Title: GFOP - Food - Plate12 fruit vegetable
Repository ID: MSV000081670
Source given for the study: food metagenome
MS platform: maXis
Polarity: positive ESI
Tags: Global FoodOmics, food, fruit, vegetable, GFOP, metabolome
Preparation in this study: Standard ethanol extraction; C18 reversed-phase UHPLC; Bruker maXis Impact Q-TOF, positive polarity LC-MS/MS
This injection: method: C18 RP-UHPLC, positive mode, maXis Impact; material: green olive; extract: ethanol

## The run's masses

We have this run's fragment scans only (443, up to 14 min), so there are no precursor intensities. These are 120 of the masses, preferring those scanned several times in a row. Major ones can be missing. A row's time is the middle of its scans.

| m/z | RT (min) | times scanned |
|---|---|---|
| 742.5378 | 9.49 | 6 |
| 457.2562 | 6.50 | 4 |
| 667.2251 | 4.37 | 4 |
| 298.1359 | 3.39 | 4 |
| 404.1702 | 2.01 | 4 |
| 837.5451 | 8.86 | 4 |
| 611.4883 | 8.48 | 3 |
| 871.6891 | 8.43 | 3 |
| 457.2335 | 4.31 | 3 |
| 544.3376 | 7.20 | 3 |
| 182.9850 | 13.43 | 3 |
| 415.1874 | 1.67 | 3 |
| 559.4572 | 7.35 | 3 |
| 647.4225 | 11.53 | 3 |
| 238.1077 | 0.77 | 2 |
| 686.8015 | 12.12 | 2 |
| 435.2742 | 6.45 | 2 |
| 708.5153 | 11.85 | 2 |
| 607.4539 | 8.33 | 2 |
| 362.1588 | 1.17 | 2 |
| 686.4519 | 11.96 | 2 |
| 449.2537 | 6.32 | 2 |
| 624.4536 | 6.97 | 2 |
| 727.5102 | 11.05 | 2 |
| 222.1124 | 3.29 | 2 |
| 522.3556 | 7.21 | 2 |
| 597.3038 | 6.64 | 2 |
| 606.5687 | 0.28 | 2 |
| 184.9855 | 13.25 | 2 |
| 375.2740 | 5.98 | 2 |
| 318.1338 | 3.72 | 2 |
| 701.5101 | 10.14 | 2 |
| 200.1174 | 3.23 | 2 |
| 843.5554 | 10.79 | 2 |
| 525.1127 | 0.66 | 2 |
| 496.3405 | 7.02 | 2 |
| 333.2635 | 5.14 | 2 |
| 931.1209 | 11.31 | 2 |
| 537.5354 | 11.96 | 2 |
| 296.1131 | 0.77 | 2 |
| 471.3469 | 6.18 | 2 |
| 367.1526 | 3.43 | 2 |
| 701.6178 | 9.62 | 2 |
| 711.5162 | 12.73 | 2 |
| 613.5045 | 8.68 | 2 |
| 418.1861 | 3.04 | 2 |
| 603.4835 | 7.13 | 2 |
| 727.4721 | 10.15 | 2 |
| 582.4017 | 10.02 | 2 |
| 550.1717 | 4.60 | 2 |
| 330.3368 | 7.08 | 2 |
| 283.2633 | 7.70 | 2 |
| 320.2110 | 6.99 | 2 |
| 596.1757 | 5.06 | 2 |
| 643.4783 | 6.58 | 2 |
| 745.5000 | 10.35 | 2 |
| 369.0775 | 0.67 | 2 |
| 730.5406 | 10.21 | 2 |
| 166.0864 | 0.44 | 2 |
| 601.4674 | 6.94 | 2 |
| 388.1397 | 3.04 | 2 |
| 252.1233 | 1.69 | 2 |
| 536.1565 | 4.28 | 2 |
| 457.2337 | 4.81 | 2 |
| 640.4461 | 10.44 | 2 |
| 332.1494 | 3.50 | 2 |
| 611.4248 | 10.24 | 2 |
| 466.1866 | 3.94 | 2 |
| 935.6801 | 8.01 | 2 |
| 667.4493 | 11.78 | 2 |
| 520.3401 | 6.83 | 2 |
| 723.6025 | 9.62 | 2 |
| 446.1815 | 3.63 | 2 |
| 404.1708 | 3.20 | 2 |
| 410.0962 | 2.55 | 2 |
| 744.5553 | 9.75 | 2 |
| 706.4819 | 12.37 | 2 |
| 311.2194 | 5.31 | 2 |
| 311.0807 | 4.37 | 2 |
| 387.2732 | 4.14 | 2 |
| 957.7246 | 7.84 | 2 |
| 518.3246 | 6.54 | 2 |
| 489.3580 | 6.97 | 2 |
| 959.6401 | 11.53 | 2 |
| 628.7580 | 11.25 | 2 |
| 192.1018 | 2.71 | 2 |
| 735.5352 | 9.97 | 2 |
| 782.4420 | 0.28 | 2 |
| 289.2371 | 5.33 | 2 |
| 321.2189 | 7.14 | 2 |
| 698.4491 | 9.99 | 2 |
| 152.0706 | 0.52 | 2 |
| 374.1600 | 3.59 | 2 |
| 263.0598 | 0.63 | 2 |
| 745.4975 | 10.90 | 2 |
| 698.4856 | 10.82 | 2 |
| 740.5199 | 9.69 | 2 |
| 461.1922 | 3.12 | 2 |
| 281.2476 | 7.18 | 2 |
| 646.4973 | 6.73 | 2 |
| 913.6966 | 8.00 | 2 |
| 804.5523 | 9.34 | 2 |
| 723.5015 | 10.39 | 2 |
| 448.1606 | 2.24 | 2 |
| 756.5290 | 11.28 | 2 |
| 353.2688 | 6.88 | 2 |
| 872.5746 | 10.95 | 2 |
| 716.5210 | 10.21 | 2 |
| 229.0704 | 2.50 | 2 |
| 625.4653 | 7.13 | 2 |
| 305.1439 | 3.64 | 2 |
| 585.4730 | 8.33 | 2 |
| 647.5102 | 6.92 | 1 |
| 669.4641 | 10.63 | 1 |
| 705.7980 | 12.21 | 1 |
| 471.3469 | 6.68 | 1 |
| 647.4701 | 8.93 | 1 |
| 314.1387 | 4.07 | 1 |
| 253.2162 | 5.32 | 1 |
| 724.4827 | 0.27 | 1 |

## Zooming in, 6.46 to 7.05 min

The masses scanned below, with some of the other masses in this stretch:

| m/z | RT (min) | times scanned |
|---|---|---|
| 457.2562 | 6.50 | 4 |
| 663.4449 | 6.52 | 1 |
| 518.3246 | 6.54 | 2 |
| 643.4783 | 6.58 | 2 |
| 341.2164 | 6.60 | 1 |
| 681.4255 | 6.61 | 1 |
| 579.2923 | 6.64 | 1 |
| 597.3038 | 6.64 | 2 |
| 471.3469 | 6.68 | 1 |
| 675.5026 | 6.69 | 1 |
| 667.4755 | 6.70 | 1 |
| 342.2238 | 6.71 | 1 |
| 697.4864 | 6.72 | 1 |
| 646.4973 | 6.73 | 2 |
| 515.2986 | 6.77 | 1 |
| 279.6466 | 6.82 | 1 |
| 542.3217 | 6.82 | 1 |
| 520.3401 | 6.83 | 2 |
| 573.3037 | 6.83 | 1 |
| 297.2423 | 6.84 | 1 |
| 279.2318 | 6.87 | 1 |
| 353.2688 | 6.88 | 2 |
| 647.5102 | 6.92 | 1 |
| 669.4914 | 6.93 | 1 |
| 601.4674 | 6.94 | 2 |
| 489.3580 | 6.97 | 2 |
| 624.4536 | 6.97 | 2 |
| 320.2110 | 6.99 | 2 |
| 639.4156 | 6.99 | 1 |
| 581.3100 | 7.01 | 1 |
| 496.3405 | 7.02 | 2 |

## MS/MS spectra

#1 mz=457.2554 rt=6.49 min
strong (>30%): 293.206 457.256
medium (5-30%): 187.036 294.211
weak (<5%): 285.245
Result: Composition C25H38NaO6+; not identified further. This scan alone may not settle the call.

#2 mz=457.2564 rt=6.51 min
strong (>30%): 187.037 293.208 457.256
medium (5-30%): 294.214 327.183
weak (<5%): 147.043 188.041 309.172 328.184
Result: C25H38NaO6+; most likely C25H38O6 as [M+Na]+. No structure assigned.
Fragment ions: 187.037: C9H8NaO3+; 293.208: C16H30NaO3+ loss of C9H8O3; 457.256: precursor

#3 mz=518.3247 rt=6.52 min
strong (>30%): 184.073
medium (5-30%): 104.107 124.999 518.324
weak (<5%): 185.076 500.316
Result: LPC 18:3, C26H48NO7P, [M+H]+; lysophosphatidylcholine by its class-specific fragments.
Fragment ions: 104.107: C5H14NO+; 124.999: C2H6O4P+; 184.073: C5H15NO4P+; 518.324: precursor

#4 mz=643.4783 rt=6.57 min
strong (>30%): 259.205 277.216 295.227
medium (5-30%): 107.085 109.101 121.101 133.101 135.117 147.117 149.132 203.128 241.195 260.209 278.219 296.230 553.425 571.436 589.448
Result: C36H67O9+; most likely C36H66O9 as [M+H]+. No structure assigned.
Fragment ions: 107.085: C8H11+; 109.101: C8H13+; 121.101: C9H13+; 133.101: C10H13+; 135.117: C10H15+; 147.117: C11H15+; 149.132: C11H17+; 203.128: C10H19O4+; 241.195: C18H25+; 259.205: C18H27O+; 277.216: C18H29O2+; 295.227: C18H31O3+; 553.425: C36H57O4+; 571.436: C36H59O5+; 589.448: C36H61O6+ loss of 3 H2O

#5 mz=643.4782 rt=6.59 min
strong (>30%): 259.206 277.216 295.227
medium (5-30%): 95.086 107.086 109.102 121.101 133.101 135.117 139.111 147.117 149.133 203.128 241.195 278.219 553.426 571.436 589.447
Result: C36H67O9+; most likely C36H66O9 as [M+H]+. No structure assigned.
Fragment ions: 95.086: C7H11+; 107.086: C8H11+; 109.102: C8H13+; 121.101: C9H13+; 133.101: C10H13+; 135.117: C10H15+; 139.111: C9H15O+; 147.117: C11H15+; 149.133: C11H17+; 203.128: C10H19O4+; 241.195: C18H25+; 259.206: C18H27O+; 277.216: C18H29O2+; 295.227: C18H31O3+; 553.426: C36H57O4+; 571.436: C36H59O5+; 589.447: C36H61O6+ loss of 3 H2O

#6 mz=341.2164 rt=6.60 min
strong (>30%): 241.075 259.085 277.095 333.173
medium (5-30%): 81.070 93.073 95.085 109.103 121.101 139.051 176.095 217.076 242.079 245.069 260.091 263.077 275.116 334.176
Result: By mass alone: 121.101 C9H13+, 95.085 C7H11+, 81.070 C6H9+. No confident formula. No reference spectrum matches.

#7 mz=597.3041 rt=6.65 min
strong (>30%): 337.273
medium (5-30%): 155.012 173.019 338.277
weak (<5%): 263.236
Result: A weak lead: LPI 18:2, C27H49O12P, [M+H]+.
Fragment ions: 263.236: C18H31O+; 337.273: C21H37O3+

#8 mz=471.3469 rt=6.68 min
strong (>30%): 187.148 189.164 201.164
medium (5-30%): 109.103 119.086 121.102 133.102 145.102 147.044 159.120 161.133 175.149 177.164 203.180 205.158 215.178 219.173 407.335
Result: Composition C30H47O4+; not identified further. Class: Prenol lipids.
Fragment ions: 119.086: C9H11+; 121.102: C9H13+; 133.102: C10H13+; 147.044: C9H7O2+; 161.133: C12H17+; 175.149: C13H19+; 177.164: C13H21+; 187.148: C14H19+; 189.164: C14H21+; 201.164: C15H21+; 203.180: C15H23+; 205.158: C14H21O+; 215.178: C16H23+; 219.173: C15H23O+

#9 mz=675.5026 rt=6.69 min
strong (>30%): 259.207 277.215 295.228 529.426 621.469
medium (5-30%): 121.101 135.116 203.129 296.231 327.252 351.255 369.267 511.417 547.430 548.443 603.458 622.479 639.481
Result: Precursor loses 2 H2O to 639.481, 3 H2O to 621.469. By mass alone: 135.116 C10H15+, 121.101 C9H13+. No confident formula. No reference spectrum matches.

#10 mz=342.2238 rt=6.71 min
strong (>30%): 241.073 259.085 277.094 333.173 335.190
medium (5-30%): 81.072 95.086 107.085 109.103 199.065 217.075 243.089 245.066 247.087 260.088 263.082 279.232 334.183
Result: By mass alone: 95.086 C7H11+. No confident formula. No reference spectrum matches.

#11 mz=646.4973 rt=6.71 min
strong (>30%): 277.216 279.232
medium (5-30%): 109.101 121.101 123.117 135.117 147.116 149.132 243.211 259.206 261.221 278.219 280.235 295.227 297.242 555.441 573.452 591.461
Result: By mass alone: 149.132 C11H17+, 147.116 C11H15+, 135.117 C10H15+, 123.117 C9H15+, 121.101 C9H13+, 109.101 C8H13+. No confident formula. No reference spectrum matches.

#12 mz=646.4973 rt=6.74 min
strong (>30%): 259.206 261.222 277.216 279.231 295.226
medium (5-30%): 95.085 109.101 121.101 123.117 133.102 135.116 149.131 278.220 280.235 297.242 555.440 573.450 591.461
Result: By mass alone: 135.116 C10H15+, 133.102 C10H13+, 123.117 C9H15+, 121.101 C9H13+, 109.101 C8H13+, 95.085 C7H11+. No confident formula. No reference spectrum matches.

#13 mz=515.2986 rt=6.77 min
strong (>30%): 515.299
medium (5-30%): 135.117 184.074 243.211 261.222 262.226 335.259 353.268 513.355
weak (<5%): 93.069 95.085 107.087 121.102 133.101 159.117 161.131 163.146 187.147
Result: By mass alone: 161.131 C12H17+, 159.117 C12H15+, 135.117 C10H15+, 133.101 C10H13+, 95.085 C7H11+, 93.069 C7H9+. No confident formula. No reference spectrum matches.

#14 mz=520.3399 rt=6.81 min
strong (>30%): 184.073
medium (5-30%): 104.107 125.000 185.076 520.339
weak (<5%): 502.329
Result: Fragments are those of a lysophosphatidylcholine. Mass fits LPC 18:2, C26H50NO7P, as [M+H]+.
Fragment ions: 104.107: C5H14NO+; 125.000: C2H6O4P+; 184.073: C5H15NO4P+; 502.329: C26H49NO6P+ loss of H2O; 520.339: precursor

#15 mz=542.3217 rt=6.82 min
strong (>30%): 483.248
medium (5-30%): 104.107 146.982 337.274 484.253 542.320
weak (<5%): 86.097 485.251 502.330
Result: Comes out with scan 14, and the two masses fit one molecule, C26H50NO7P, as [M+H]+ there and [M+Na]+ here. The ion is then C26H50NNaO7P+.
Fragment ions: 86.097: C5H12N+; 104.107: C5H14NO+; 146.982: C2H5NaO4P+; 337.274: C21H37O3+; 483.248: C23H41NaO7P+ loss of C3H9N; 502.330: C26H49NO6P+ loss of HNaO; 542.320: precursor

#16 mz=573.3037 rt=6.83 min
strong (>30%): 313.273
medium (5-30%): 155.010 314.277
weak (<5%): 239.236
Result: Likely the lipid LPI 16:0 (C25H49O12P, [M+H]+).
Fragment ions: 155.010: C3H8O5P+; 239.236: C16H31O+; 313.273: C19H37O3+

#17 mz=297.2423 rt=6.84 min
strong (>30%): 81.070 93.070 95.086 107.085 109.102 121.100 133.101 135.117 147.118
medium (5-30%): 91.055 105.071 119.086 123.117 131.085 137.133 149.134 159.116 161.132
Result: Composition C18H33O3+; not identified further.
Fragment ions: 81.070: C6H9+; 91.055: C7H7+; 93.070: C7H9+; 95.086: C7H11+; 107.085: C8H11+ loss of C10H22O3; 109.102: C8H13+ loss of C10H20O3; 121.100: C9H13+ loss of C9H20O3; 123.117: C9H15+ loss of C9H18O3; 131.085: C10H11+; 133.101: C10H13+; 135.117: C10H15+ loss of C8H18O3; 137.133: C10H17+ loss of C8H16O3; 159.116: C12H15+; 161.132: C12H17+

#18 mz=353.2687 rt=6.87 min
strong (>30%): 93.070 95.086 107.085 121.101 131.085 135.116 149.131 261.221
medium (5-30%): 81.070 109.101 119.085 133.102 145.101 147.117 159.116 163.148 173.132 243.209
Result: C21H37O4+; most likely C21H36O4 as [M+H]+. No structure assigned.
Fragment ions: 81.070: C6H9+; 93.070: C7H9+; 95.086: C7H11+; 107.085: C8H11+; 109.101: C8H13+; 119.085: C9H11+; 121.101: C9H13+; 131.085: C10H11+; 133.102: C10H13+; 135.116: C10H15+; 145.101: C11H13+; 147.117: C11H15+; 149.131: C11H17+; 159.116: C12H15+; 163.148: C12H19+ loss of C9H18O4; 173.132: C13H17+; 261.221: C18H29O+ loss of C3H8O3

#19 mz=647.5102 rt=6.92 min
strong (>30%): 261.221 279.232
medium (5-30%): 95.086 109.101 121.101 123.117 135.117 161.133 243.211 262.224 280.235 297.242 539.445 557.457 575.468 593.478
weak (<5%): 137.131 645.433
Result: Best ion formula, uncertain: C36H71O9+.
Fragment ions: 95.086: C7H11+; 109.101: C8H13+; 121.101: C9H13+; 123.117: C9H15+; 135.117: C10H15+; 161.133: C12H17+; 243.211: C18H27+; 261.221: C18H29O+; 279.232: C18H31O2+; 297.242: C18H33O3+; 557.457: C36H61O4+; 575.468: C36H63O5+; 593.478: C36H65O6+ loss of 3 H2O

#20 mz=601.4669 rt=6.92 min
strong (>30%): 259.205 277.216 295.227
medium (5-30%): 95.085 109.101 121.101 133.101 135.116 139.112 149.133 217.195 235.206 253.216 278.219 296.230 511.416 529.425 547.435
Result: C34H65O8+; most likely C34H64O8 as [M+H]+. No structure assigned.
Fragment ions: 95.085: C7H11+; 109.101: C8H13+; 121.101: C9H13+; 133.101: C10H13+; 135.116: C10H15+; 139.112: C9H15O+; 149.133: C11H17+; 217.195: C16H25+; 235.206: C16H27O+; 253.216: C16H29O2+; 259.205: C18H27O+; 277.216: C18H29O2+; 295.227: C18H31O3+; 511.416: C34H55O3+; 529.425: C34H57O4+; 547.435: C34H59O5+ loss of 3 H2O

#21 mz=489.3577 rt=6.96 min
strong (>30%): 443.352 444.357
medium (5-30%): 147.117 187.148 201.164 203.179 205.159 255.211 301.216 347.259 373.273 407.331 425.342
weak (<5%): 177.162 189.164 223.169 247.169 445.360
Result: [M+H]+ of C30H48O5; a weak lead is Asiatic Acid, CC1CCC2(C(=O)O)CCC3(C)C(=CCC4C5(C)CC(O)C(O)C(C)(CO)C5CCC43C)C2C1C or something close to it. Class: Prenol lipids.
Fragment ions: 147.117: C11H15+; 187.148: C14H19+; 189.164: C14H21+; 201.164: C15H21+; 203.179: C15H23+; 205.159: C14H21O+; 223.169: C14H23O2+; 247.169: C16H23O2+; 255.211: C19H27+; 301.216: C20H29O2+ loss of C10H20O3; 347.259: C22H35O3+ loss of C8H14O2; 373.273: C24H37O3+ loss of C6H12O2; 407.331: C29H43O+; 425.342: C29H45O2+ loss of CH2O2 + H2O; 443.352: C29H47O3+ loss of CH2O2
Ranked candidates for C30H48O5 [M+H]+: Asiatic Acid, CC1CCC2(C(=O)O)CCC3(C)C(=CCC4C5(C)CC(O)C(O)C(C)(CO)C5CCC43C)C2C1C (0.27); bayogenin, CC1(C)CCC2(C(=O)O)CCC3(C)C(=CCC4C5(C)CC(O)C(O)C(C)(CO)C5CCC43C)C2C1 (0.22); euscaphic acid, CC1CCC2(C(=O)O)CCC3(C)C(=CCC4C5(C)CC(O)C(O)C(C)(C)C5CCC43C)C2C1(C)O (0.17); CC1C(O)CC2(C(=O)O)CCC3(C)C(=CCC4C5(C)CC(O)C(O)C(C)(C)C5CCC43C)C2C1C (0.04); something else (0.30)

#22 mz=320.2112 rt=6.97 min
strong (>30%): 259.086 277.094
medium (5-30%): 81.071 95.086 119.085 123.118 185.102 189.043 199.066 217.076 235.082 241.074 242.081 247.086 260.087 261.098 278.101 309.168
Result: By mass alone: 119.085 C9H11+, 95.086 C7H11+. No confident formula. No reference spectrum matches.

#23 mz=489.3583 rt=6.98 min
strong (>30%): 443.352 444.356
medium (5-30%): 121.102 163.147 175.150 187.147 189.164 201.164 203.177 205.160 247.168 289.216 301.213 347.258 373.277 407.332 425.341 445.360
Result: [M+H]+ of C30H48O5; a weak lead is Asiatic Acid, CC1CCC2(C(=O)O)CCC3(C)C(=CCC4C5(C)CC(O)C(O)C(C)(CO)C5CCC43C)C2C1C or something close to it. Class: Prenol lipids.
Fragment ions: 121.102: C9H13+; 187.147: C14H19+; 189.164: C14H21+; 201.164: C15H21+; 247.168: C16H23O2+; 289.216: C19H29O2+; 347.258: C22H35O3+ loss of C8H14O2; 407.332: C29H43O+; 425.341: C29H45O2+ loss of CH2O2 + H2O; 443.352: C29H47O3+ loss of CH2O2
Ranked candidates for C30H48O5 [M+H]+: Asiatic Acid, CC1CCC2(C(=O)O)CCC3(C)C(=CCC4C5(C)CC(O)C(O)C(C)(CO)C5CCC43C)C2C1C (0.27); bayogenin, CC1(C)CCC2(C(=O)O)CCC3(C)C(=CCC4C5(C)CC(O)C(O)C(C)(CO)C5CCC43C)C2C1 (0.22); euscaphic acid, CC1CCC2(C(=O)O)CCC3(C)C(=CCC4C5(C)CC(O)C(O)C(C)(C)C5CCC43C)C2C1(C)O (0.17); CC1C(O)CC2(C(=O)O)CCC3(C)C(=CCC4C5(C)CC(O)C(O)C(C)(C)C5CCC43C)C2C1C (0.04); something else (0.30)

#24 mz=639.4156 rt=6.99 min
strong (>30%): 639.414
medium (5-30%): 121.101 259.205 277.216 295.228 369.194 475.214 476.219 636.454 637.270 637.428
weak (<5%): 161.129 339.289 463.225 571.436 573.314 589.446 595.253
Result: By mass alone: 121.101 C9H13+. No confident formula. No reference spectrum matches.

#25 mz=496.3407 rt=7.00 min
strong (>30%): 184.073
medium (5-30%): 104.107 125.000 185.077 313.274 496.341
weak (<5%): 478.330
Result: LPC 16:0, C24H50NO7P, [M+H]+; lysophosphatidylcholine by its class-specific fragments.
Fragment ions: 104.107: C5H14NO+; 125.000: C2H6O4P+; 184.073: C5H15NO4P+; 313.274: C19H37O3+ loss of C5H14NO4P; 478.330: C24H49NO6P+ loss of H2O; 496.341: precursor

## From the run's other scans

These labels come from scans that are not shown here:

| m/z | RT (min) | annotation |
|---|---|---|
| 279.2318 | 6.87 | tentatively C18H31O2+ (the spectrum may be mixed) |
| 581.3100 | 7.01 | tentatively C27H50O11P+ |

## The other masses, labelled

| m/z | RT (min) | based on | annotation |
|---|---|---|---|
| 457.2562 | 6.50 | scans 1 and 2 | probably C25H38O6 [M+Na]+ |
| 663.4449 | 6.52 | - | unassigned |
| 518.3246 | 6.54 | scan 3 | LPC 18:3, C26H48NO7P [M+H]+ |
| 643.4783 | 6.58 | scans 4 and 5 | probably C36H66O9 [M+H]+ |
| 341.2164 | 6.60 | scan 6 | unassigned |
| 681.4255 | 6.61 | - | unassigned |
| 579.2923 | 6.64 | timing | probably [M+H-H2O]+ of the molecule that gives 597.3038 (tentatively LPI 18:2) |
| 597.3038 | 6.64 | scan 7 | tentatively LPI 18:2, C27H49O12P [M+H]+ |
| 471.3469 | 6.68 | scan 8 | C30H47O4+ |
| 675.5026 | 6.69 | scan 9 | unassigned |
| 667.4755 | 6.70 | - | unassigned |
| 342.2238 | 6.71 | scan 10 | unassigned |
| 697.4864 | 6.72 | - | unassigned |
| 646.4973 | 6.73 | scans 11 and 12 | unassigned |
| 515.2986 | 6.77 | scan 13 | unassigned |
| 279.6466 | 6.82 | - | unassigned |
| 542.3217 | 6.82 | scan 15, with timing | probably [M+Na]+ of the molecule that gives 520.3401 (LPC 18:2) |
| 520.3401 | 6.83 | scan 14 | LPC 18:2, C26H50NO7P [M+H]+ |
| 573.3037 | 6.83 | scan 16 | likely LPI 16:0, C25H49O12P [M+H]+ |
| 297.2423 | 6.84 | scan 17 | C18H33O3+ |
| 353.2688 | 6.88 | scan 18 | probably C21H36O4 [M+H]+ |
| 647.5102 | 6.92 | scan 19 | tentatively C36H71O9+ |
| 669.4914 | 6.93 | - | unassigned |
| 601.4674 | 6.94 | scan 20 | probably C34H64O8 [M+H]+ |
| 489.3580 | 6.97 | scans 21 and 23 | tentatively Asiatic Acid or an isomer, C30H48O5 [M+H]+ |
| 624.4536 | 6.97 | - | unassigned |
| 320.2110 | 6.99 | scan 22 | unassigned |
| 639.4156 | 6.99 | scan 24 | unassigned |
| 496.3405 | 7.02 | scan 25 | LPC 16:0, C24H50NO7P [M+H]+ |

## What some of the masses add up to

- At 6.64 min, 2 masses probably come from one molecule, tentatively LPI 18:2 (C27H49O12P): 597.3038 [M+H]+ and 579.2923 [M+H-H2O]+.
- At 6.83 min, 2 masses probably come from one molecule, LPC 18:2 (C26H50NO7P): 520.3401 [M+H]+ and 542.3217 [M+Na]+.